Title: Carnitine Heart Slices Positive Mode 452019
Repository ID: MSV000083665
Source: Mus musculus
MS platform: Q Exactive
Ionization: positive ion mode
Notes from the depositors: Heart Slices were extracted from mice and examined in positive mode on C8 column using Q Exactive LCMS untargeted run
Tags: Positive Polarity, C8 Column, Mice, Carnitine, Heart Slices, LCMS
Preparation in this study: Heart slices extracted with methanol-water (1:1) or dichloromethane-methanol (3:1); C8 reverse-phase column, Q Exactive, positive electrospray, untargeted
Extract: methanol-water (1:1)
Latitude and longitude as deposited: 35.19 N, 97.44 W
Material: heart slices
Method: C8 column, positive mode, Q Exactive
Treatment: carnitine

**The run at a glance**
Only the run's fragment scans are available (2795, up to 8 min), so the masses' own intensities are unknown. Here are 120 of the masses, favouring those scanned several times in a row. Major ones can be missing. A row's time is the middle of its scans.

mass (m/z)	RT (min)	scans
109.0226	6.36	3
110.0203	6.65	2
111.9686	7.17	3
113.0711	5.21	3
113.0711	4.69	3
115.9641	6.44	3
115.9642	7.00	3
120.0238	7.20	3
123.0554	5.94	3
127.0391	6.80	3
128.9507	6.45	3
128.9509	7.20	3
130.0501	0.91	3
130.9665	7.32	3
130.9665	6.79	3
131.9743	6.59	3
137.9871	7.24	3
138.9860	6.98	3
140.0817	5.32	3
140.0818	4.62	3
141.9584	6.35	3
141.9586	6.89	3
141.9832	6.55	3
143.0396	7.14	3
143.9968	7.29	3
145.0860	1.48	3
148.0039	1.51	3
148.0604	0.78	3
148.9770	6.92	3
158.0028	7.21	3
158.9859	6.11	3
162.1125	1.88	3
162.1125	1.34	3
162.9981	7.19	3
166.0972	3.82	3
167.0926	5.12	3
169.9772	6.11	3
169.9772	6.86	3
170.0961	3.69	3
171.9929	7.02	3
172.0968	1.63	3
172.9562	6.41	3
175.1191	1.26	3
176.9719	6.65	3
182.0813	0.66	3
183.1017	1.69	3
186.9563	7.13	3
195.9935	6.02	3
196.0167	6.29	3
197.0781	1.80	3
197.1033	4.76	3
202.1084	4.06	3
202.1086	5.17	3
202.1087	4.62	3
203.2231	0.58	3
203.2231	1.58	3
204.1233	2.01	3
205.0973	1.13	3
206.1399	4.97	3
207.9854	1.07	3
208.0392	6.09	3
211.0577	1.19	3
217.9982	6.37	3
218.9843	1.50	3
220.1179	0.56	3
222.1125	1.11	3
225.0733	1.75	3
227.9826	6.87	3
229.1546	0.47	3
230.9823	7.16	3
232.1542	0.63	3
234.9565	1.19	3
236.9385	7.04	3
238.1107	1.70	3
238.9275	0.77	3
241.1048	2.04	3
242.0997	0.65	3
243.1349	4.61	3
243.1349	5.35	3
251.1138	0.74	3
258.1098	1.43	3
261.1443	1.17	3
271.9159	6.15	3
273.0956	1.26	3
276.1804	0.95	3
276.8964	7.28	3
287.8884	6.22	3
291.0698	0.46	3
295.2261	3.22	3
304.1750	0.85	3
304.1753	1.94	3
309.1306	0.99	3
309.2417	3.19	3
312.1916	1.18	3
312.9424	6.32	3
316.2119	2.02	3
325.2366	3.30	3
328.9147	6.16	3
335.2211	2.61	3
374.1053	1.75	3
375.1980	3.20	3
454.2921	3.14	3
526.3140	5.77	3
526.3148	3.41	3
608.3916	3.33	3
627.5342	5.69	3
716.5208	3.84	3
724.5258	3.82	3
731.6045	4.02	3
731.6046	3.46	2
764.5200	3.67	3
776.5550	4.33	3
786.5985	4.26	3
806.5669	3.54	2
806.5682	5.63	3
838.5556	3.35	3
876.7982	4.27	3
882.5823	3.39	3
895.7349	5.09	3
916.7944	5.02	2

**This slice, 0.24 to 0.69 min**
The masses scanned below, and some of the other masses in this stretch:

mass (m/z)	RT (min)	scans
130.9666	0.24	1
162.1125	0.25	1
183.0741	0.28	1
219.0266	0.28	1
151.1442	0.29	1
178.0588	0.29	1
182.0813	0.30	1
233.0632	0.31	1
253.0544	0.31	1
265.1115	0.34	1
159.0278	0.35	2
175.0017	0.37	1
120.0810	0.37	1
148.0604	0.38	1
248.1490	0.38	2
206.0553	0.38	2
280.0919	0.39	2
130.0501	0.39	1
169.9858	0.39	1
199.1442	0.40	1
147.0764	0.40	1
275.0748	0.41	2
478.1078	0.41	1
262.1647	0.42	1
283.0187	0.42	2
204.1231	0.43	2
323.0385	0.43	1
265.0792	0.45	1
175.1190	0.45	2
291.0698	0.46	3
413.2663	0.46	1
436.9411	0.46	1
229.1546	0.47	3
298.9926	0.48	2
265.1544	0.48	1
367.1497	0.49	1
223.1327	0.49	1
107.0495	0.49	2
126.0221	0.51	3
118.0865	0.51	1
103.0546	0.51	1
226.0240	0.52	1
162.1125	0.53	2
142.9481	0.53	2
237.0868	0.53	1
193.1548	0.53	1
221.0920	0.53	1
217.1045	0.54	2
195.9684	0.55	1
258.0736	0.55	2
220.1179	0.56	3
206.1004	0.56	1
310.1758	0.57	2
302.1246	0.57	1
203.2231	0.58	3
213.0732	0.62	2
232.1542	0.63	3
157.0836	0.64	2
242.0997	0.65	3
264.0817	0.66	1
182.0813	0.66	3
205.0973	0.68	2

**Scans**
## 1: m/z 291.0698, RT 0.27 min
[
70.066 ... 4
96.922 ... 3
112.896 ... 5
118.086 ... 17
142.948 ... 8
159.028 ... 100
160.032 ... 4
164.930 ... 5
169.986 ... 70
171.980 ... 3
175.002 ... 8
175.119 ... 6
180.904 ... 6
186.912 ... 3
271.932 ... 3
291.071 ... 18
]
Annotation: [M+Na]+ of C10H12N4O5, probably Inosine, O=c1nc[nH]c2c1ncn2C1OC(CO)C(O)C1O. Another ion of the same compound would help confirm this.
Peak assignments: 291.071 = precursor; 175.002 = C7H4NaO4+; 159.028 = C5H4N4NaO+

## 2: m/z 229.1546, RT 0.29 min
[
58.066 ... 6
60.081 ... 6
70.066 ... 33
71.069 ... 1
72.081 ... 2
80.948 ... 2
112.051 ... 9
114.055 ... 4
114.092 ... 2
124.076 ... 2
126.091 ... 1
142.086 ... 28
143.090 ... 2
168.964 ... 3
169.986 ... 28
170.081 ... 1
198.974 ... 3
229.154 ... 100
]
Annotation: Ion formula C11H21N2O3+; adduct and structure open.
Peak assignments: 229.154 = precursor; 170.081 = C8H12NO3+; 142.086 = C7H12NO2+; 126.091 = C7H12NO+; 124.076 = C7H10NO+; 114.092 = C6H12NO+; 114.055 = C5H8NO2+; 72.081 = C4H10N+; 70.066 = C4H8N+; 60.081 = C3H10N+; 58.066 = C3H8N+

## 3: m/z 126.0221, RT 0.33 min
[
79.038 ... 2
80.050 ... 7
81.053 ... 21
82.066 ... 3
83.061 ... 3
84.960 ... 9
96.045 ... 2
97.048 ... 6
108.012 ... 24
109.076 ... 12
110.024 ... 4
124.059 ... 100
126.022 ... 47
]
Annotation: Ion formula C2H8NO3S+; adduct and structure open. Much of the strong signal is not assigned to this ion.

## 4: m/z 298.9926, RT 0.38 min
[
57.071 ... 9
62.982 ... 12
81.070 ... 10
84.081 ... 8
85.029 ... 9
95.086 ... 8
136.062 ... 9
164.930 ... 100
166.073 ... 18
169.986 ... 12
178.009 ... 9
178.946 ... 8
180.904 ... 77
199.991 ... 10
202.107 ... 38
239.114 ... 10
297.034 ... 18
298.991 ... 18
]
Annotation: Small ions: 95.086 C7H11+, 85.029 C4H5O2+, 84.081 C5H10N+, 81.070 C6H9+, 57.071 C4H9+. No formula scored well. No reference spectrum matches.

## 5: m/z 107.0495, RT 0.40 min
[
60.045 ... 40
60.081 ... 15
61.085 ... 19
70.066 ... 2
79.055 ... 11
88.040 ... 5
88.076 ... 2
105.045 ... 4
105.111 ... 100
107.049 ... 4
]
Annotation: Best ion formula, uncertain: C7H7O+. May be an in-source fragment. Much of the strong signal is not assigned to this ion.

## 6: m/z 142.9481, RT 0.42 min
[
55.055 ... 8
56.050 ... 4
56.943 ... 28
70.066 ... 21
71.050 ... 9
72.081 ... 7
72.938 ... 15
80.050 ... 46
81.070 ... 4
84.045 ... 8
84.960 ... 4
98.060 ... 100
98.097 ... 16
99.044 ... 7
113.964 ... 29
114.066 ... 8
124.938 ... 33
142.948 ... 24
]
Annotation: Likely iron adduct ion: FeC3H5NS+. A better scan would help confirm this.

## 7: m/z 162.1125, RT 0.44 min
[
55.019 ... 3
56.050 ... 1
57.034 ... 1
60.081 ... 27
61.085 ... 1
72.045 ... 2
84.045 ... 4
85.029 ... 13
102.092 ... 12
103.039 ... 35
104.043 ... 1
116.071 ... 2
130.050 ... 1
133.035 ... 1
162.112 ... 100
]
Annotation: Ion formula C7H16NO3+; adduct and structure open.
Peak assignments: 162.112 = precursor; 116.071 = C5H10NO2+; 103.039 = C4H7O3+; 102.092 = C5H12NO+; 85.029 = C4H5O2+; 84.045 = C4H6NO+; 72.045 = C3H6NO+; 60.081 = C3H10N+; 57.034 = C3H5O+; 55.019 = C3H3O+

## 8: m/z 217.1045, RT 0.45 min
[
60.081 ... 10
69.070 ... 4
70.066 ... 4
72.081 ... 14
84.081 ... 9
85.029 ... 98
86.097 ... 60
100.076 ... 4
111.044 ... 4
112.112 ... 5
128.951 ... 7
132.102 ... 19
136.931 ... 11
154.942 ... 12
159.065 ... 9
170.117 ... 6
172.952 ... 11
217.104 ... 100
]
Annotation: Small ions: 86.097 C5H12N+, 84.081 C5H10N+. Commonly read as 86.097 (leucine or isoleucine immonium), though other structures fit. No formula scored well. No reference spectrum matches.

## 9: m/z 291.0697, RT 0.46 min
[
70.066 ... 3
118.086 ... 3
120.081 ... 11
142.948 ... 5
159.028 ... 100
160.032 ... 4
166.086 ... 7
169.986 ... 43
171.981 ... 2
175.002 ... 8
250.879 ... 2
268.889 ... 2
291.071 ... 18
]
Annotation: [M+Na]+ of C10H12N4O5, probably Inosine, O=c1nc[nH]c2c1ncn2C1OC(CO)C(O)C1O.
Peak assignments: 291.071 = precursor; 166.086 = C9H12NO2+; 159.028 = C5H4N4NaO+; 120.081 = C8H10N+
Structure candidates for C10H12N4O5 [M+Na]+, most likely first: Inosine, O=c1nc[nH]c2c1ncn2C1OC(CO)C(O)C1O: 0.74; not listed: 0.26

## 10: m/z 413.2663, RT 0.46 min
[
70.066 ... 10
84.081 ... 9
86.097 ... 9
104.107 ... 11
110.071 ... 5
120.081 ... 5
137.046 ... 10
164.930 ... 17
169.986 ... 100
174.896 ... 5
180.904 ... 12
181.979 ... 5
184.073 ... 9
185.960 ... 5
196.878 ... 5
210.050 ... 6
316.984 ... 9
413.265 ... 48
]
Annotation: Best ion formula, uncertain: C24H38NaO4+. A better scan would help confirm this. Much of the strong signal is not assigned to this ion.

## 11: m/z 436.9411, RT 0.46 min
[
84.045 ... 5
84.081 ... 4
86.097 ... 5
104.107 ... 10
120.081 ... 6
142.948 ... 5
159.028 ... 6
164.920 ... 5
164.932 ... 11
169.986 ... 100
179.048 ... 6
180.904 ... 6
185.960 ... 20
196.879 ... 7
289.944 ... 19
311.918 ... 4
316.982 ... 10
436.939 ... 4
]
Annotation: Small ions: 120.081 C8H10N+, 104.107 C5H14NO+, 84.045 C4H6NO+. No formula scored well. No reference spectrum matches.

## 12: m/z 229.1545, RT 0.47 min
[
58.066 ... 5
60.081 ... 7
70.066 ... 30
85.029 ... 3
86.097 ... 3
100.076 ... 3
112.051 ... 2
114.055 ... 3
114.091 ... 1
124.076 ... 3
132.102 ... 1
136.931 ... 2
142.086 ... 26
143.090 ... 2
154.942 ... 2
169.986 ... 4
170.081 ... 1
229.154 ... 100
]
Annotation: [M]+ of C11H21N2O3; best candidate, uncertain: Tmap, CC(C(=O)N1CCCC1C(=O)[O-])[N+](C)(C)C.
Peak assignments: 229.154 = precursor; 170.081 = C8H12NO3+; 142.086 = C7H12NO2+; 132.102 = C6H14NO2+; 124.076 = C7H10NO+; 114.091 = C6H12NO+; 114.055 = C5H8NO2+; 100.076 = C5H10NO+; 86.097 = C5H12N+; 85.029 = C4H5O2+; 70.066 = C4H8N+; 60.081 = C3H10N+; 58.066 = C3H8N+
Structure candidates for C11H20N2O3 [M]+, most likely first: Tmap, CC(C(=O)N1CCCC1C(=O)[O-])[N+](C)(C)C: 0.68; not listed: 0.32

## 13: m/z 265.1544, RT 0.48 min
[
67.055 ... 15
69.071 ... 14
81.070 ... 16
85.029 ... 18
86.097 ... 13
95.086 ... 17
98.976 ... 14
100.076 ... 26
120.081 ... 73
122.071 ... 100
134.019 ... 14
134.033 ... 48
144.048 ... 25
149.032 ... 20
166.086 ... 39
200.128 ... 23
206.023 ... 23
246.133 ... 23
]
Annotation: Best ion formula, uncertain: C14H21N2O3+.

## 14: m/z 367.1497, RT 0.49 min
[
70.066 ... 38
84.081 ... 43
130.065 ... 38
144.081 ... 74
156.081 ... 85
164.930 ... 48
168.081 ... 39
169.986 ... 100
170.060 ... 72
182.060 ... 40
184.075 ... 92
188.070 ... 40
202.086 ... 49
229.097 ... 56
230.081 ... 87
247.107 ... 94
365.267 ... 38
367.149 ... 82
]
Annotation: Small ions: 156.081 C11H10N+, 144.081 C10H10N+, 130.065 C9H8N+, 84.081 C5H10N+, 70.066 C4H8N+. Commonly read as 130.065 (indole methylene), 84.081 (lysine or pipecolate immonium), 70.066 (proline immonium), though other structures fit. No formula scored well. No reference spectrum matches.

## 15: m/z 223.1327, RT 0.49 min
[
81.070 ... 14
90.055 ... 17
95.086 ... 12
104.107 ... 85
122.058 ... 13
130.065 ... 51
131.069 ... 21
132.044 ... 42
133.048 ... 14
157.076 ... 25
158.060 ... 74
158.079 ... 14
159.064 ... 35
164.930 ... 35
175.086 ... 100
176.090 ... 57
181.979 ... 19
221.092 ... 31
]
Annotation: Best ion formula, uncertain: C13H19O3+. A better scan would help confirm this. Much of the strong signal is not assigned to this ion.

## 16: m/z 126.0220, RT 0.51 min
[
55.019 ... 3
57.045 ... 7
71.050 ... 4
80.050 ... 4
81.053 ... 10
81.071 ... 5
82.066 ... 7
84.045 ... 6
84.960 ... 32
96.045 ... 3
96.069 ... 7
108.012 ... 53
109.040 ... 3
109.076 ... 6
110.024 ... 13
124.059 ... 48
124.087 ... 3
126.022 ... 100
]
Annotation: [M+H]+ of C2H7NO3S: Taurine, NCCS(=O)(=O)O.

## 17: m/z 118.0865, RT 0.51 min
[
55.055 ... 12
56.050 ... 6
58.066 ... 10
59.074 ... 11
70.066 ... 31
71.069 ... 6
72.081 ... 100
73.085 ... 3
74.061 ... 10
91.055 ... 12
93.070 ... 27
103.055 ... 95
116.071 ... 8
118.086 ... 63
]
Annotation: Ion formula C5H12NO2+; adduct and structure open. May be an in-source fragment.
Peak assignments: 118.086 = precursor; 74.061 = C3H8NO+; 72.081 = C4H10N+; 70.066 = C4H8N+; 58.066 = C3H8N+; 56.050 = C3H6N+; 55.055 = C4H7+

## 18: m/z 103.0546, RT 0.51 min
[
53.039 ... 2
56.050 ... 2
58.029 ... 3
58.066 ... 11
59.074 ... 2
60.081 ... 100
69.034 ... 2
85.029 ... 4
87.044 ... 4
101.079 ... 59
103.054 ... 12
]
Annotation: No formula scored well. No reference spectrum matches.

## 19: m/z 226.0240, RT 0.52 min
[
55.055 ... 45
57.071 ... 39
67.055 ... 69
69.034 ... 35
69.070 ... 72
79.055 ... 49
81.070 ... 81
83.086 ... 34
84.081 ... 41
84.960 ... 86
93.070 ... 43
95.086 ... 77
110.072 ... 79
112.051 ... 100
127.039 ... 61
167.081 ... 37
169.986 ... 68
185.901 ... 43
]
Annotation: Small ions: 112.051 C4H6N3O+. No formula scored well. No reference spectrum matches.

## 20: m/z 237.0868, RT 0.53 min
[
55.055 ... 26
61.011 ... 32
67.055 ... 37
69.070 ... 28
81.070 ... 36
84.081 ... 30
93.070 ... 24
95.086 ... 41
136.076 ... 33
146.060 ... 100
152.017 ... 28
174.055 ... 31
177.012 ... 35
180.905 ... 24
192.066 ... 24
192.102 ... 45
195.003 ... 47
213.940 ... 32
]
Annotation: [M+H]+ of C11H12N2O4; best candidate, uncertain: Formylkynurenine, NC(CC(=O)c1ccccc1NC=O)C(=O)O.
Peak assignments: 192.066 = C10H10NO3+; 174.055 = C10H8NO2+; 146.060 = C9H8NO+; 136.076 = C8H10NO+; 95.086 = C7H11+; 93.070 = C7H9+; 84.081 = C5H10N+; 81.070 = C6H9+; 69.070 = C5H9+; 67.055 = C5H7+; 55.055 = C4H7+
Structure candidates for C11H12N2O4 [M+H]+, most likely first: Formylkynurenine, NC(CC(=O)c1ccccc1NC=O)C(=O)O: 0.56; 4-(2-aminophenyl)-2-formamido-4-oxobutanoic acid, Nc1ccccc1C(=O)CC(NC=O)C(=O)O: 0.08; not listed: 0.36

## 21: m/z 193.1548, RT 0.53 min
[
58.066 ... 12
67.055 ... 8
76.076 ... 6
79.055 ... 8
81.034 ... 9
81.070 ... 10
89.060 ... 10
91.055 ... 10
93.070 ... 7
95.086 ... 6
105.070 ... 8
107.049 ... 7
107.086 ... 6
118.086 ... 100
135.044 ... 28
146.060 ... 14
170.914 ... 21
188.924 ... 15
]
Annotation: Small ions: 118.086 C5H12NO2+, 89.060 C4H9O2+, 76.076 C3H10NO+, 58.066 C3H8N+. Ranked ion formulas (unconfirmed): C8H21N2O3+, score 0.22. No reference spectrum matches.

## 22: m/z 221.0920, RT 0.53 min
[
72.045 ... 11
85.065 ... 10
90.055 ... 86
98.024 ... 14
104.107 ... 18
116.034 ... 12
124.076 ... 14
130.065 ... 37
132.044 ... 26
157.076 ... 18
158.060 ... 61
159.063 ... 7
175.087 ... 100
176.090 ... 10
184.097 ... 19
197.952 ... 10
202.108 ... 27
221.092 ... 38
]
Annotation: [M+H]+ of C11H12N2O3; best candidate, uncertain: Oxindolylalanine, NC(CC1C(=O)Nc2ccccc21)C(=O)O.
Peak assignments: 221.092 = precursor; 175.087 = C10H11N2O+; 158.060 = C10H8NO+; 157.076 = C10H9N2+; 132.044 = C8H6NO+; 130.065 = C9H8N+; 124.076 = C7H10NO+; 116.034 = C4H6NO3+; 98.024 = C4H4NO2+; 90.055 = C3H8NO2+; 85.065 = C5H9O+; 72.045 = C3H6NO+
Structure candidates for C11H12N2O3 [M+H]+, most likely first: Oxindolylalanine, NC(CC1C(=O)Nc2ccccc21)C(=O)O: 0.55; 2-(3-amino-2-oxo-3,4-dihydro-1H-quinolin-4-yl)acetic acid, NC1C(=O)Nc2ccccc2C1CC(=O)O: 0.04; 2-amino-3-(3-hydroxyindol-3-yl)propanoic acid, NC(CC1(O)C=Nc2ccccc21)C(=O)O: 0.04; O=C(O)C1CC2(O)c3ccccc3NC2N1: 0.04; not listed: 0.33

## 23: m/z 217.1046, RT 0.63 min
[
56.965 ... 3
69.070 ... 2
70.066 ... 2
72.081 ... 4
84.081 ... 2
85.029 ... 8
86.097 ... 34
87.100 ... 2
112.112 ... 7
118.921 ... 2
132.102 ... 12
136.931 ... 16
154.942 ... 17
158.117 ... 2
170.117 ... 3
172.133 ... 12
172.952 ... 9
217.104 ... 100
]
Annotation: Small ions: 112.112 C7H14N+, 86.097 C5H12N+, 84.081 C5H10N+. Commonly read as 86.097 (leucine or isoleucine immonium), though other structures fit. No formula scored well. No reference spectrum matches.

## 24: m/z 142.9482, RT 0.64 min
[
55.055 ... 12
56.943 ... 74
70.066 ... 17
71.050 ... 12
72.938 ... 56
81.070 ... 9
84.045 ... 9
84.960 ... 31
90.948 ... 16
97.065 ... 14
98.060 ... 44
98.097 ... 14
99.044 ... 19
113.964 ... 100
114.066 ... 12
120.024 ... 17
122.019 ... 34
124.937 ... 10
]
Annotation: Likely iron adduct ion: FeC3H5NS+.

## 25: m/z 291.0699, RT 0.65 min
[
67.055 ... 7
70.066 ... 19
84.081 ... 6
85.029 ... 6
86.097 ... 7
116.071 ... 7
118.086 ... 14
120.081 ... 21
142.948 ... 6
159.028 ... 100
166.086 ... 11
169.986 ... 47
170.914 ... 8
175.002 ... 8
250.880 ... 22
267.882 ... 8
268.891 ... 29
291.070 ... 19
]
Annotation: [M+Na]+ of C10H12N4O5, probably Inosine, O=c1nc[nH]c2c1ncn2C1OC(CO)C(O)C1O.
Peak assignments: 291.070 = precursor; 166.086 = C9H12NO2+; 159.028 = C5H4N4NaO+; 120.081 = C8H10N+; 116.071 = C5H10NO2+; 85.029 = C4H5O2+; 84.081 = C5H10N+; 70.066 = C4H8N+; 67.055 = C5H7+
Structure candidates for C10H12N4O5 [M+Na]+, most likely first: Inosine, O=c1nc[nH]c2c1ncn2C1OC(CO)C(O)C1O: 0.78; not listed: 0.22

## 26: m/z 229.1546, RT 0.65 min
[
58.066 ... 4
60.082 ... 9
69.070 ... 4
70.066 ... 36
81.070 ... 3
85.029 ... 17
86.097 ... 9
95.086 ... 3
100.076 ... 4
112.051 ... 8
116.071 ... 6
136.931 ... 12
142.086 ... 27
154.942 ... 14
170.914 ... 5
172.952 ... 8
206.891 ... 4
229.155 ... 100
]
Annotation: Ion formula C11H21N2O3+; adduct and structure open.
Peak assignments: 229.155 = precursor; 142.086 = C7H12NO2+; 116.071 = C5H10NO2+; 100.076 = C5H10NO+; 95.086 = C7H11+; 86.097 = C5H12N+; 85.029 = C4H5O2+; 81.070 = C6H9+; 70.066 = C4H8N+; 69.070 = C5H9+; 60.082 = C3H10N+; 58.066 = C3H8N+

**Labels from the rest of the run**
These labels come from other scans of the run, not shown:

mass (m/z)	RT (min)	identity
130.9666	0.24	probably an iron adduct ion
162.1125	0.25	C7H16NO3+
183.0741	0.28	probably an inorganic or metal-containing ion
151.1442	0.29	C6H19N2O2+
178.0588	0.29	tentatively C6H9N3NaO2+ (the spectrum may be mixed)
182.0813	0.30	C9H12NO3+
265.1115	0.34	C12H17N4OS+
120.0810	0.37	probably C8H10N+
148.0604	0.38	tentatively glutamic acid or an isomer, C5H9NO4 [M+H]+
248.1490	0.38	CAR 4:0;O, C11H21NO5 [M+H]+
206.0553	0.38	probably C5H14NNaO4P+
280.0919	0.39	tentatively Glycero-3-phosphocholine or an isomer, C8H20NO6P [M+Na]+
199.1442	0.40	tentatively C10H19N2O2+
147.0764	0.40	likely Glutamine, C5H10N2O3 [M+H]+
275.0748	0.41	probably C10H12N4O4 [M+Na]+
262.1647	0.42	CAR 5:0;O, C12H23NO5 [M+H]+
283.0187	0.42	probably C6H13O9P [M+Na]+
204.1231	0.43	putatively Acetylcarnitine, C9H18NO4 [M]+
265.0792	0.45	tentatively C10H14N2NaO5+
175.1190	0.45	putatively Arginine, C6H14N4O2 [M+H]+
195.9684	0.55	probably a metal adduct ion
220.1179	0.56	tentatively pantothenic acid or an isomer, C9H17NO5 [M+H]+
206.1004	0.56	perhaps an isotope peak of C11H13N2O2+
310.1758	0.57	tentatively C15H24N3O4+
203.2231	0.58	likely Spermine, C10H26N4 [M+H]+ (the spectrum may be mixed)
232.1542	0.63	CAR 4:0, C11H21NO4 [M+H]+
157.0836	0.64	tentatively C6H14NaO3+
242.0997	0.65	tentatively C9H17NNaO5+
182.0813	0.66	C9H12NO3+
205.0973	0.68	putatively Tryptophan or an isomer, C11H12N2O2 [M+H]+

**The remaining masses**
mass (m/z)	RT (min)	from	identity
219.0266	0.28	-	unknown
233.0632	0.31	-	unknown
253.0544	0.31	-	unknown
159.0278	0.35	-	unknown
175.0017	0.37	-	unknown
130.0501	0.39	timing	probably [M+H-NH3]+ of the molecule that gives 147.0764 (likely Glutamine)
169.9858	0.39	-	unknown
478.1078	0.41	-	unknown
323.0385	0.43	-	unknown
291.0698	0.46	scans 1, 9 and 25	likely Inosine, C10H12N4O5 [M+Na]+
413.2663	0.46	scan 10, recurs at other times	tentatively C24H38NaO4+ (the spectrum may be mixed) (perhaps background, or a peak's tail)
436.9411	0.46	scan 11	unknown
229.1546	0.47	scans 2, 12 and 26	tentatively Tmap, C11H21N2O3 [M]+
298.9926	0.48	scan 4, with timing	probably [M+K]+ of the molecule that gives 283.0187 (C6H13O9P)
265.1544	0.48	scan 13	tentatively C14H21N2O3+
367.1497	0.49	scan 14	unknown
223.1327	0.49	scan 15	tentatively C13H19O3+ (the spectrum may be mixed)
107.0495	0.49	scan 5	tentatively C7H7O+ (the spectrum may be mixed)
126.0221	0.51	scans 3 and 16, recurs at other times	likely Taurine, C2H7NO3S [M+H]+ (perhaps background, or a peak's tail)
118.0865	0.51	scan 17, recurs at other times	C5H12NO2+ (perhaps background, or a peak's tail)
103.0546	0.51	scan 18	unknown
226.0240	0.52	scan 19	unknown
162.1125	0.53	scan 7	C7H16NO3+
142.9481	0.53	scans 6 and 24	probably an iron adduct ion
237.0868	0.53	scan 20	tentatively Formylkynurenine, C11H12N2O4 [M+H]+
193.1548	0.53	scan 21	unknown
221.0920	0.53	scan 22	tentatively Oxindolylalanine, C11H12N2O3 [M+H]+
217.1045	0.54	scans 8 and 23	unknown
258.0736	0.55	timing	probably [M+K]+ of the molecule that gives 220.1179 (tentatively pantothenic acid or an isomer)
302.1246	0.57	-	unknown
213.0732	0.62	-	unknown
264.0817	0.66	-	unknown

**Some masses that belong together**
- At 0.40 min, 2 masses probably come from one molecule, likely Glutamine (C5H10N2O3): 147.0764 [M+H]+ and 130.0501 [M+H-NH3]+.
- At 0.42 min, 2 masses probably come from one molecule, C6H13O9P: 283.0187 [M+Na]+ and 298.9926 [M+K]+.
- At 0.56 min, 2 masses probably come from one molecule, tentatively pantothenic acid or an isomer (C9H17NO5): 220.1179 [M+H]+ and 258.0736 [M+K]+.